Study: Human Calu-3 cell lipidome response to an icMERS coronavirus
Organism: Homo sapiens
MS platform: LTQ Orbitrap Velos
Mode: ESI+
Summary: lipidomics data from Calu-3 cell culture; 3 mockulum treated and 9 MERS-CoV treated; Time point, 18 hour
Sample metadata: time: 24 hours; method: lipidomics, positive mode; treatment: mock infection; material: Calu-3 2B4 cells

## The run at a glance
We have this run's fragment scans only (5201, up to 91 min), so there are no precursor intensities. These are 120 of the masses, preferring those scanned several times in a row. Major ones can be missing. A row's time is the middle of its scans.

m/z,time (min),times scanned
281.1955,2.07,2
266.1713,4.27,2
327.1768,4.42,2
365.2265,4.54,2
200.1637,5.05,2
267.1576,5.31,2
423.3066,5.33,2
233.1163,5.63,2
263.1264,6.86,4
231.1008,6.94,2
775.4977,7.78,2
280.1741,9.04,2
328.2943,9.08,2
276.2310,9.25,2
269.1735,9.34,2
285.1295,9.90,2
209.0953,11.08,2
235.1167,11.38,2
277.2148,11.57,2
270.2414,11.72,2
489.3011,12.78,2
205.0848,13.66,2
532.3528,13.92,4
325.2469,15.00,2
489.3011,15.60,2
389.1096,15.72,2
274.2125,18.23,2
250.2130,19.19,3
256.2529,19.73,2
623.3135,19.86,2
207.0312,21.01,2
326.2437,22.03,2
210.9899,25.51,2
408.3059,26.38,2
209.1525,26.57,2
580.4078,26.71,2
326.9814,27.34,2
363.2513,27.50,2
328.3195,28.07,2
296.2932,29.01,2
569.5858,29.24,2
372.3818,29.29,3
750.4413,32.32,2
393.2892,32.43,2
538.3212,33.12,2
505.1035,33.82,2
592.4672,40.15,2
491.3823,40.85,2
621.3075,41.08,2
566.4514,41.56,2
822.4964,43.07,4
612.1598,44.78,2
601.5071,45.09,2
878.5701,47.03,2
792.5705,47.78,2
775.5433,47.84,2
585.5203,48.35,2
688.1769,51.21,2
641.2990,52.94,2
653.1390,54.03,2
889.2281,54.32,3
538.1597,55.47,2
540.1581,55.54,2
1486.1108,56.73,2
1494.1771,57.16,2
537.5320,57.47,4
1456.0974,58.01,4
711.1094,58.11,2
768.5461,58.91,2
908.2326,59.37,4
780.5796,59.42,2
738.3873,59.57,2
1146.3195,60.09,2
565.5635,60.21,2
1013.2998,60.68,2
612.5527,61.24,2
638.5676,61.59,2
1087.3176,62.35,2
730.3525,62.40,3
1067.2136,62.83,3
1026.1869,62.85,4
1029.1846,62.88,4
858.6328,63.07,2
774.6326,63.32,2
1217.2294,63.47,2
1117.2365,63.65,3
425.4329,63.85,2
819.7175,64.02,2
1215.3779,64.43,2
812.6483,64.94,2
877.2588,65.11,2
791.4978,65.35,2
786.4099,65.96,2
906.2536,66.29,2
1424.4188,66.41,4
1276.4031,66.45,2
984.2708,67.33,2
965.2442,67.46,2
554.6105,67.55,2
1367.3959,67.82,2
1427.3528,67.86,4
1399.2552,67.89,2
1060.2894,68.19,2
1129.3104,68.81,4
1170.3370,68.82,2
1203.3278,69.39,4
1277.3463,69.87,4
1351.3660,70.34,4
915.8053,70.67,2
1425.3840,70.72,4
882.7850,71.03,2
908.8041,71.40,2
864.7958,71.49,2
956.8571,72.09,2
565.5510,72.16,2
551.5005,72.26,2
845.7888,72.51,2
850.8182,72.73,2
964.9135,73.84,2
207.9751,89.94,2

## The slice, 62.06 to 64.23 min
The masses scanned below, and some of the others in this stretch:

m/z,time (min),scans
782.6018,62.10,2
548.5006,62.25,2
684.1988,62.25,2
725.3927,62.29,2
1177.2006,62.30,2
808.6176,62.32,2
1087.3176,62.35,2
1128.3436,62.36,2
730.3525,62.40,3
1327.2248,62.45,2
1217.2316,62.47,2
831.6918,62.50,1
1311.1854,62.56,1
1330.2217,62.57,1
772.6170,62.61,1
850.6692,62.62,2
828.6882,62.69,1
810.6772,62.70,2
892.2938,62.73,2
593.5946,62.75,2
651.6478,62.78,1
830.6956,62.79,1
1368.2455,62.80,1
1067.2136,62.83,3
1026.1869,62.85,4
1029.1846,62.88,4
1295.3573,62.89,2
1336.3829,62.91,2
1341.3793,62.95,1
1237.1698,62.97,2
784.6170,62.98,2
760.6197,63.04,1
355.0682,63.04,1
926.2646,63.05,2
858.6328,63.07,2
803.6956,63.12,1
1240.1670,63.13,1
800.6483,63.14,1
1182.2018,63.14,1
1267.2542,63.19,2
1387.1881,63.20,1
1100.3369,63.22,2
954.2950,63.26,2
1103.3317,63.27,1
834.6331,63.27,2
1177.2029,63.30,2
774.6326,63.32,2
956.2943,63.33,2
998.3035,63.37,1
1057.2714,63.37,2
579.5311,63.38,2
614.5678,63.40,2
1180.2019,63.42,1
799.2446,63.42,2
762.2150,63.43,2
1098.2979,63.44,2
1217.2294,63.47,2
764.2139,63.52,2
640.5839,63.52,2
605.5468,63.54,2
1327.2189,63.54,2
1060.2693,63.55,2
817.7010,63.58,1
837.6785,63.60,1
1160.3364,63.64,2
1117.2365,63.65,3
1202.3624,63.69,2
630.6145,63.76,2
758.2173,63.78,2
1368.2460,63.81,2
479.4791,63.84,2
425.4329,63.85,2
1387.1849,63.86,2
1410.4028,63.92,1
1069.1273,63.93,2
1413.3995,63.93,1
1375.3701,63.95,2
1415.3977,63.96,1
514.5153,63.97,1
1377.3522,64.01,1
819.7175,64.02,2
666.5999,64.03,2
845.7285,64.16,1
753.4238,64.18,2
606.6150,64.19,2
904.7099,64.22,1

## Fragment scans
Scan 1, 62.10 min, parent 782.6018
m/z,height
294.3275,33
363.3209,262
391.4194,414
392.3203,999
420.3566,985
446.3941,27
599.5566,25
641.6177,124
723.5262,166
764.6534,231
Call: Composition C45H85NO7P+; not identified further. A better scan would help confirm this.

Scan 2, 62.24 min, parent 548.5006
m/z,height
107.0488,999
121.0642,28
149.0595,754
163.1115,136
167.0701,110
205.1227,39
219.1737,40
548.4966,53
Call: Likely Irganox 1076, CCCCCCCCCCCCCCCCCCOC(=O)CCc1cc(C(C)(C)C)c(O)c(C(C)(C)C)c1 or a close isomer (C35H62O3, [M+NH4]+). Estimated probability 0.82.
Peak formulas, by exact mass:
- 548.4966 C35H66NO3+ (precursor)
- 219.1737 C15H23O+
- 167.0701 C9H11O3+
- 163.1115 C11H15O+
- 149.0595 C9H9O2+
- 107.0488 C7H7O+

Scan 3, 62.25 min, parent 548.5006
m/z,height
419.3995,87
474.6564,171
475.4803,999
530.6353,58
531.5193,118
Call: Composition C35H66NO3+; not identified further. A better scan would help confirm this. Much of the strong signal is not assigned to this ion.

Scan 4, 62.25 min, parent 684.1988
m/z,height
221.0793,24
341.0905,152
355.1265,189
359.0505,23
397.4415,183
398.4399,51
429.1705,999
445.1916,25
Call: Likely siloxane background ion. A better scan would help confirm this. Estimated probability 0.93.

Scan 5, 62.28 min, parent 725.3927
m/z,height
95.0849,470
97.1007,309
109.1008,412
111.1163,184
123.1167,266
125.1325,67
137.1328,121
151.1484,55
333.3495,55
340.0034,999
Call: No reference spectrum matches. Formula: undetermined. Low-mass fragments fit 151.1484 C11H19+, 137.1328 C10H17+, 125.1325 C9H17+, 123.1167 C9H15+, 111.1163 C8H15+, 109.1008 C8H13+, 97.1007 C7H13+, 95.0849 C7H11+.

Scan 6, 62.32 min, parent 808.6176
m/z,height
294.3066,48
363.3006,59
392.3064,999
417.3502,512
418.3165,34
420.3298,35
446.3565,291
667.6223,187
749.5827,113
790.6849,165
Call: Best ion formula, uncertain: C47H87NO7P+. A better scan would help confirm this. Estimated probability 0.70.
Peak formulas, by exact mass:
- 749.5827 C45H82O6P+
- 363.3006 C20H44O3P+

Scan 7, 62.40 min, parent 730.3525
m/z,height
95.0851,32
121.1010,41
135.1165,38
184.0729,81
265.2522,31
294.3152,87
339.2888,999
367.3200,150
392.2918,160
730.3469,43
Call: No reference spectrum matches. Ranked ion formulas (unconfirmed): C35H57NO13P+ 0.26.

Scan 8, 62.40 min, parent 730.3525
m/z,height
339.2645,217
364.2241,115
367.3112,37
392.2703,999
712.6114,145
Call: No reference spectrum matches. Ranked ion formulas (unconfirmed): C35H57NO13P+ 0.16.

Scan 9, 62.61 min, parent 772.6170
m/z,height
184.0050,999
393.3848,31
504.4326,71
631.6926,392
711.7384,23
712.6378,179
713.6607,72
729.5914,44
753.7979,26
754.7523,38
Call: Best ion formula, uncertain: C44H87NO7P+. A better scan would help confirm this. Much of the strong signal is not assigned to this ion.

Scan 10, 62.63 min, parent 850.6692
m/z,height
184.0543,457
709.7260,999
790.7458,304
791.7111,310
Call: Best ion formula, uncertain: C48H93NNaO9+. Another ion of the same compound would help confirm this.

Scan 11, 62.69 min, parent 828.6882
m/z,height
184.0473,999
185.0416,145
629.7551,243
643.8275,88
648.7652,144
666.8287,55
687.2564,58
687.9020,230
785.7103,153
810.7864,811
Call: Best ion formula, uncertain: C48H94NO9+. A better scan would help confirm this. Much of the strong signal is not assigned to this ion.

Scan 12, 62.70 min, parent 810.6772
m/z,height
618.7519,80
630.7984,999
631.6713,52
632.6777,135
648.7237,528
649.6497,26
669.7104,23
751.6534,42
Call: Best ion formula, uncertain: C48H92NO8+. Much of the strong signal is not assigned to this ion.

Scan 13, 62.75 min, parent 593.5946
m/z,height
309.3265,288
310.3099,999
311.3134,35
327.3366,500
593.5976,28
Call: Likely CCCCCCCCCCCCCCCCCC(=O)NCCNC(=O)CCCCCCCCCCCCCCCCC or a close isomer (C38H76N2O2, [M+H]+). Estimated probability 0.75. Class: Fatty Acyls.
Peak formulas, by exact mass:
- 593.5976 C38H77N2O2+ (precursor)
- 327.3366 C20H43N2O+
- 310.3099 C20H40NO+
- 309.3265 C20H41N2+

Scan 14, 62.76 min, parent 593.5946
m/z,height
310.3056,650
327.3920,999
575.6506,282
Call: Likely formula C38H76N2O2 ([M+H]+, ion C38H77N2O2+).

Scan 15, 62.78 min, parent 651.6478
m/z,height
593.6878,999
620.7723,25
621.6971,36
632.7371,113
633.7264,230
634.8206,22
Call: Likely inorganic or metal-containing ion. Estimated probability 0.80.

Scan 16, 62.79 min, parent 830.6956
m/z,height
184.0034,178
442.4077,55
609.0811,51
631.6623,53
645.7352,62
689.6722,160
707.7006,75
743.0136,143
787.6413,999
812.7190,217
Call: Tentatively the lipid PC O-40:1 (C48H96NO7P, [M+H]+). A better scan would help confirm this. Estimated probability 0.69.

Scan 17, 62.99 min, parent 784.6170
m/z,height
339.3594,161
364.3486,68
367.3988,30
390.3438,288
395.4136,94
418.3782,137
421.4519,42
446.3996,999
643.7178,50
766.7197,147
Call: [M+H]+ of PE O-40:3, C45H86NO7P. A better scan would help confirm this. Estimated probability 0.92.
Peak formulas, by exact mass:
- 446.3996 C29H52NO2+
- 418.3782 C28H50O2+•

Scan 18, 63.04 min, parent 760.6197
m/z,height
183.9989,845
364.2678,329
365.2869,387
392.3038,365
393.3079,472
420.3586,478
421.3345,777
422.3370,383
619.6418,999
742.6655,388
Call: Best ion formula, uncertain: C43H87NO7P+. A better scan would help confirm this.

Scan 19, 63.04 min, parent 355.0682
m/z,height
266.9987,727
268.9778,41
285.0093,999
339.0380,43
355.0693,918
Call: Likely siloxane background ion. Estimated probability 0.95.

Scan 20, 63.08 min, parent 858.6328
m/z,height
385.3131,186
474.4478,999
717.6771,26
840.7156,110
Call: Composition C51H89NO7P+; not identified further. A better scan would help confirm this.

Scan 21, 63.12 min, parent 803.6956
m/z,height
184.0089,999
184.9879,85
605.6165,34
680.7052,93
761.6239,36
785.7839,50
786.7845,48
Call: Composition C46H96N2O6P+; not identified further. A better scan would help confirm this.

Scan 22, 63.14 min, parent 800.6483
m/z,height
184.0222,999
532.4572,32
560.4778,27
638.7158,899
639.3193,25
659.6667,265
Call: Best ion formula, uncertain: C46H91NO7P+. A better scan would help confirm this.

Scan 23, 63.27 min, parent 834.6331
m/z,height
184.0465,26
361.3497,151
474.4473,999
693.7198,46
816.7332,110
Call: Best ion formula, uncertain: C49H89NO7P+. A better scan would help confirm this.

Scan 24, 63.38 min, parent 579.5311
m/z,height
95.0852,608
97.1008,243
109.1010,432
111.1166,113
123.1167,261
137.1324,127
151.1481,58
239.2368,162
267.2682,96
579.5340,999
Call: Best ion formula, uncertain: C37H71O4+.
Peak formulas, by exact mass:
- 579.5340 C37H71O4+ (precursor)
- 267.2682 C18H35O+
- 239.2368 C16H31O+
- 151.1481 C11H19+
- 137.1324 C10H17+
- 123.1167 C9H15+
- 111.1166 C8H15+
- 109.1010 C8H13+
- 97.1008 C7H13+
- 95.0852 C7H11+

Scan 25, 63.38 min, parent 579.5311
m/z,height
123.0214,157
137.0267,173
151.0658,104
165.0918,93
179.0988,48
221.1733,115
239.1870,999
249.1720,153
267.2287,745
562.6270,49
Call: Composition C37H71O4+; not identified further. A better scan would help confirm this.

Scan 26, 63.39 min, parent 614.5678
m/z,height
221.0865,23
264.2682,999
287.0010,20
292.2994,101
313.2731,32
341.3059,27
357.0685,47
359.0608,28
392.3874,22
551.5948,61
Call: Composition C37H76NO5+; not identified further. A better scan would help confirm this. Estimated probability 0.92.
Peak formulas, by exact mass:
- 292.2994 C20H38N+
- 264.2682 C18H34N+

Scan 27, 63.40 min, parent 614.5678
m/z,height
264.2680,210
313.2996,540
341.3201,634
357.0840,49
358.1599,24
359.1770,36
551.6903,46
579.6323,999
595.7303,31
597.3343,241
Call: Best ion formula, uncertain: C37H76NO5+. A better scan would help confirm this. Much of the strong signal is not assigned to this ion.

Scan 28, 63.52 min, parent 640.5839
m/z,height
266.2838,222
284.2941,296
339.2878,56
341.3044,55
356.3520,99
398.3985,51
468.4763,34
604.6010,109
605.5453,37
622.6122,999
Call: Composition C39H78NO5+; not identified further.

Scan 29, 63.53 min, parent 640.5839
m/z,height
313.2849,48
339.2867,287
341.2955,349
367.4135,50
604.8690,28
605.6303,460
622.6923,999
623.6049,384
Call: Best ion formula, uncertain: C39H78NO5+. Much of the strong signal is not assigned to this ion.

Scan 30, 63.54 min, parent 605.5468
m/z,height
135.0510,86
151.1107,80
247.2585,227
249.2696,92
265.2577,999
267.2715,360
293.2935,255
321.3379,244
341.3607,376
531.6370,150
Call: Best ion formula, uncertain: C39H73O4+.

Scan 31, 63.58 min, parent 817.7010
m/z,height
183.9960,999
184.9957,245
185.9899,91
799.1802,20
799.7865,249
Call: Best ion formula, uncertain: C47H96N2O6P+. The selected precursor is its M+2 isotope peak.

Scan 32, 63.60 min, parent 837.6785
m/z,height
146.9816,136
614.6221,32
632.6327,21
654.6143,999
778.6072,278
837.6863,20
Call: Probably SM 42:1;O2, C47H95N2O6P, as [M+Na]+. Estimated probability 0.83.
Peak formulas, by exact mass:
- 837.6863 C47H95N2NaO6P+ (precursor)
- 778.6072 C44H86NNaO6P+
- 654.6143 C42H81NNaO2+
- 146.9816 C2H5NaO4P+

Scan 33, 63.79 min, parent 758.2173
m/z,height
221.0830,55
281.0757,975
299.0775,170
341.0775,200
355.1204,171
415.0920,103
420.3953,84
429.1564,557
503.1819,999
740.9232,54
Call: Likely siloxane background ion. A better scan would help confirm this. Estimated probability 0.93.

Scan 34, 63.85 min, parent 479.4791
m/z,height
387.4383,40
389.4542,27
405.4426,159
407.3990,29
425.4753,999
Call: Best ion formula, uncertain: C32H63O2+. A better scan would help confirm this.

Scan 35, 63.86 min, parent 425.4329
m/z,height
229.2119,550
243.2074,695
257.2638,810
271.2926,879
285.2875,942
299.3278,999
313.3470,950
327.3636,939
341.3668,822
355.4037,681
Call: Best ion formula, uncertain: C28H57O2+. Much of the strong signal is not assigned to this ion.

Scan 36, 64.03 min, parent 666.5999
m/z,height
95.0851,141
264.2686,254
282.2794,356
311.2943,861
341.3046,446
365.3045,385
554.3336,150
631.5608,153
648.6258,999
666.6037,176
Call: Composition C41H80NO5+; not identified further. Estimated probability 1.00. Class: Glycerolipids.
Peak formulas, by exact mass:
- 666.6037 C41H80NO5+ (precursor)
- 365.3045 C23H41O3+
- 341.3046 C21H41O3+
- 311.2943 C20H39O2+
- 282.2794 C18H36NO+
- 264.2686 C18H34N+
- 95.0851 C7H11+

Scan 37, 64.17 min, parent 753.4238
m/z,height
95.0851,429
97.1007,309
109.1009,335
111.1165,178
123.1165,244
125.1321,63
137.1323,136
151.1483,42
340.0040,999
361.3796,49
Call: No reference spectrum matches. Formula: undetermined. Low-mass fragments fit 137.1323 C10H17+, 125.1321 C9H17+, 123.1165 C9H15+, 111.1165 C8H15+, 109.1009 C8H13+, 97.1007 C7H13+, 95.0851 C7H11+.

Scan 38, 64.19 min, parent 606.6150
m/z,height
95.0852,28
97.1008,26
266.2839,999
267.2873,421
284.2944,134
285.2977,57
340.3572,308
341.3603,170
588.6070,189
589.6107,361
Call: Likely formula C40H79NO2 ([M+H]+, ion C40H80NO2+). Estimated probability 0.89.
Peak formulas, by exact mass:
- 588.6070 C40H78NO+
- 340.3572 C22H46NO+
- 284.2944 C18H38NO+
- 266.2839 C18H36N+

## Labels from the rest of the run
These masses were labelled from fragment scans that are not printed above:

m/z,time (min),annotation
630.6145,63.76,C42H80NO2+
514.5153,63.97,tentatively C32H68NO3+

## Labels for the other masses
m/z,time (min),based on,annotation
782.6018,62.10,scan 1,probably C45H85NO7P+
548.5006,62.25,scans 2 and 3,"likely Irganox 1076 or an isomer, C35H62O3 [M+NH4]+, usually a lab contaminant"
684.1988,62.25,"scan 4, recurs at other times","probably a siloxane background ion (perhaps background, or a peak's tail)"
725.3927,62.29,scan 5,no label
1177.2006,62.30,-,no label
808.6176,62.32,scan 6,tentatively C47H87NO7P+
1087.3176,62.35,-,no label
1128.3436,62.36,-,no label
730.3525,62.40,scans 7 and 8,no label
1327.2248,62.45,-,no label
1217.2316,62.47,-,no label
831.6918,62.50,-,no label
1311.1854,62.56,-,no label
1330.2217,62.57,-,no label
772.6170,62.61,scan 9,tentatively C44H87NO7P+ (the spectrum may be mixed)
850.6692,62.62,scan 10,tentatively C48H93NNaO9+
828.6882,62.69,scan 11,tentatively C48H94NO9+ (the spectrum may be mixed)
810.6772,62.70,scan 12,tentatively C48H92NO8+ (the spectrum may be mixed)
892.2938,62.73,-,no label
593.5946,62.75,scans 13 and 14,"likely CCCCCCCCCCCCCCCCCC(=O)NCCNC(=O)CCCCCCCCCCCCCCCCC or an isomer, C38H76N2O2 [M+H]+, usually a lab contaminant"
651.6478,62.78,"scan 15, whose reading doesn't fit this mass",no label
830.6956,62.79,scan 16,"tentatively PC O-40:1, C48H96NO7P [M+H]+"
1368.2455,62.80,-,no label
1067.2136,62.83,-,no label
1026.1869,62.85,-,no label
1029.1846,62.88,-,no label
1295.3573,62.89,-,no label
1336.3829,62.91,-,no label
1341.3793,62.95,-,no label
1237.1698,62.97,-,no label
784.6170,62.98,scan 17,"likely PE O-40:3, C45H86NO7P [M+H]+"
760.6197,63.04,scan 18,tentatively C43H87NO7P+
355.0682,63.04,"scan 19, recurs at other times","probably a siloxane background ion (perhaps background, or a peak's tail)"
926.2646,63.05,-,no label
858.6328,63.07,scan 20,probably C51H89NO7P+
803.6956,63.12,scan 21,probably C46H96N2O6P+
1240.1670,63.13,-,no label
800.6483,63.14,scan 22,tentatively C46H91NO7P+
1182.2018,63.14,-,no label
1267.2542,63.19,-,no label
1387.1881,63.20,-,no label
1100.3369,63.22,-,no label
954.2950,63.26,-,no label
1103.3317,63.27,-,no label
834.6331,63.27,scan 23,tentatively C49H89NO7P+
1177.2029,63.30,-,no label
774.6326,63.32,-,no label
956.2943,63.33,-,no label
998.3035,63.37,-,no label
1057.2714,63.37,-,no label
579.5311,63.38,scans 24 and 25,tentatively C37H71O4+
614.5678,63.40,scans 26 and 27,probably C37H76NO5+
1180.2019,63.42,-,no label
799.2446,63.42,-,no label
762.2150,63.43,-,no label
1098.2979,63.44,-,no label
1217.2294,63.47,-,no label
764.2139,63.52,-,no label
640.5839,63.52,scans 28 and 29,probably C39H78NO5+
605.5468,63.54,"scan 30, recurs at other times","tentatively C39H73O4+ (perhaps background, or a peak's tail)"
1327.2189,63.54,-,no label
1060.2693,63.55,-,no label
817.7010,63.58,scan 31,perhaps an isotope peak of C47H96N2O6P+
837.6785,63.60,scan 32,"likely SM 42:1;O2, C47H95N2O6P [M+Na]+"
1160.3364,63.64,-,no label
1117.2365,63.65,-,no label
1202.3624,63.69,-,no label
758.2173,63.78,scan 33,probably a siloxane background ion
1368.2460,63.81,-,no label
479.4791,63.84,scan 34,tentatively C32H63O2+
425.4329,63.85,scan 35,tentatively C28H57O2+ (the spectrum may be mixed)
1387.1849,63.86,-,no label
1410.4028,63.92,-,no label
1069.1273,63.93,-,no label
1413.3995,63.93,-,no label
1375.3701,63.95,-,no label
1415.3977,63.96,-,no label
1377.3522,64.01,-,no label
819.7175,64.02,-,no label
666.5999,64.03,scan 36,C41H80NO5+
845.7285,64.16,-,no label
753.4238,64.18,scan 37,no label
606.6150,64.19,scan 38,probably C40H79NO2 [M+H]+
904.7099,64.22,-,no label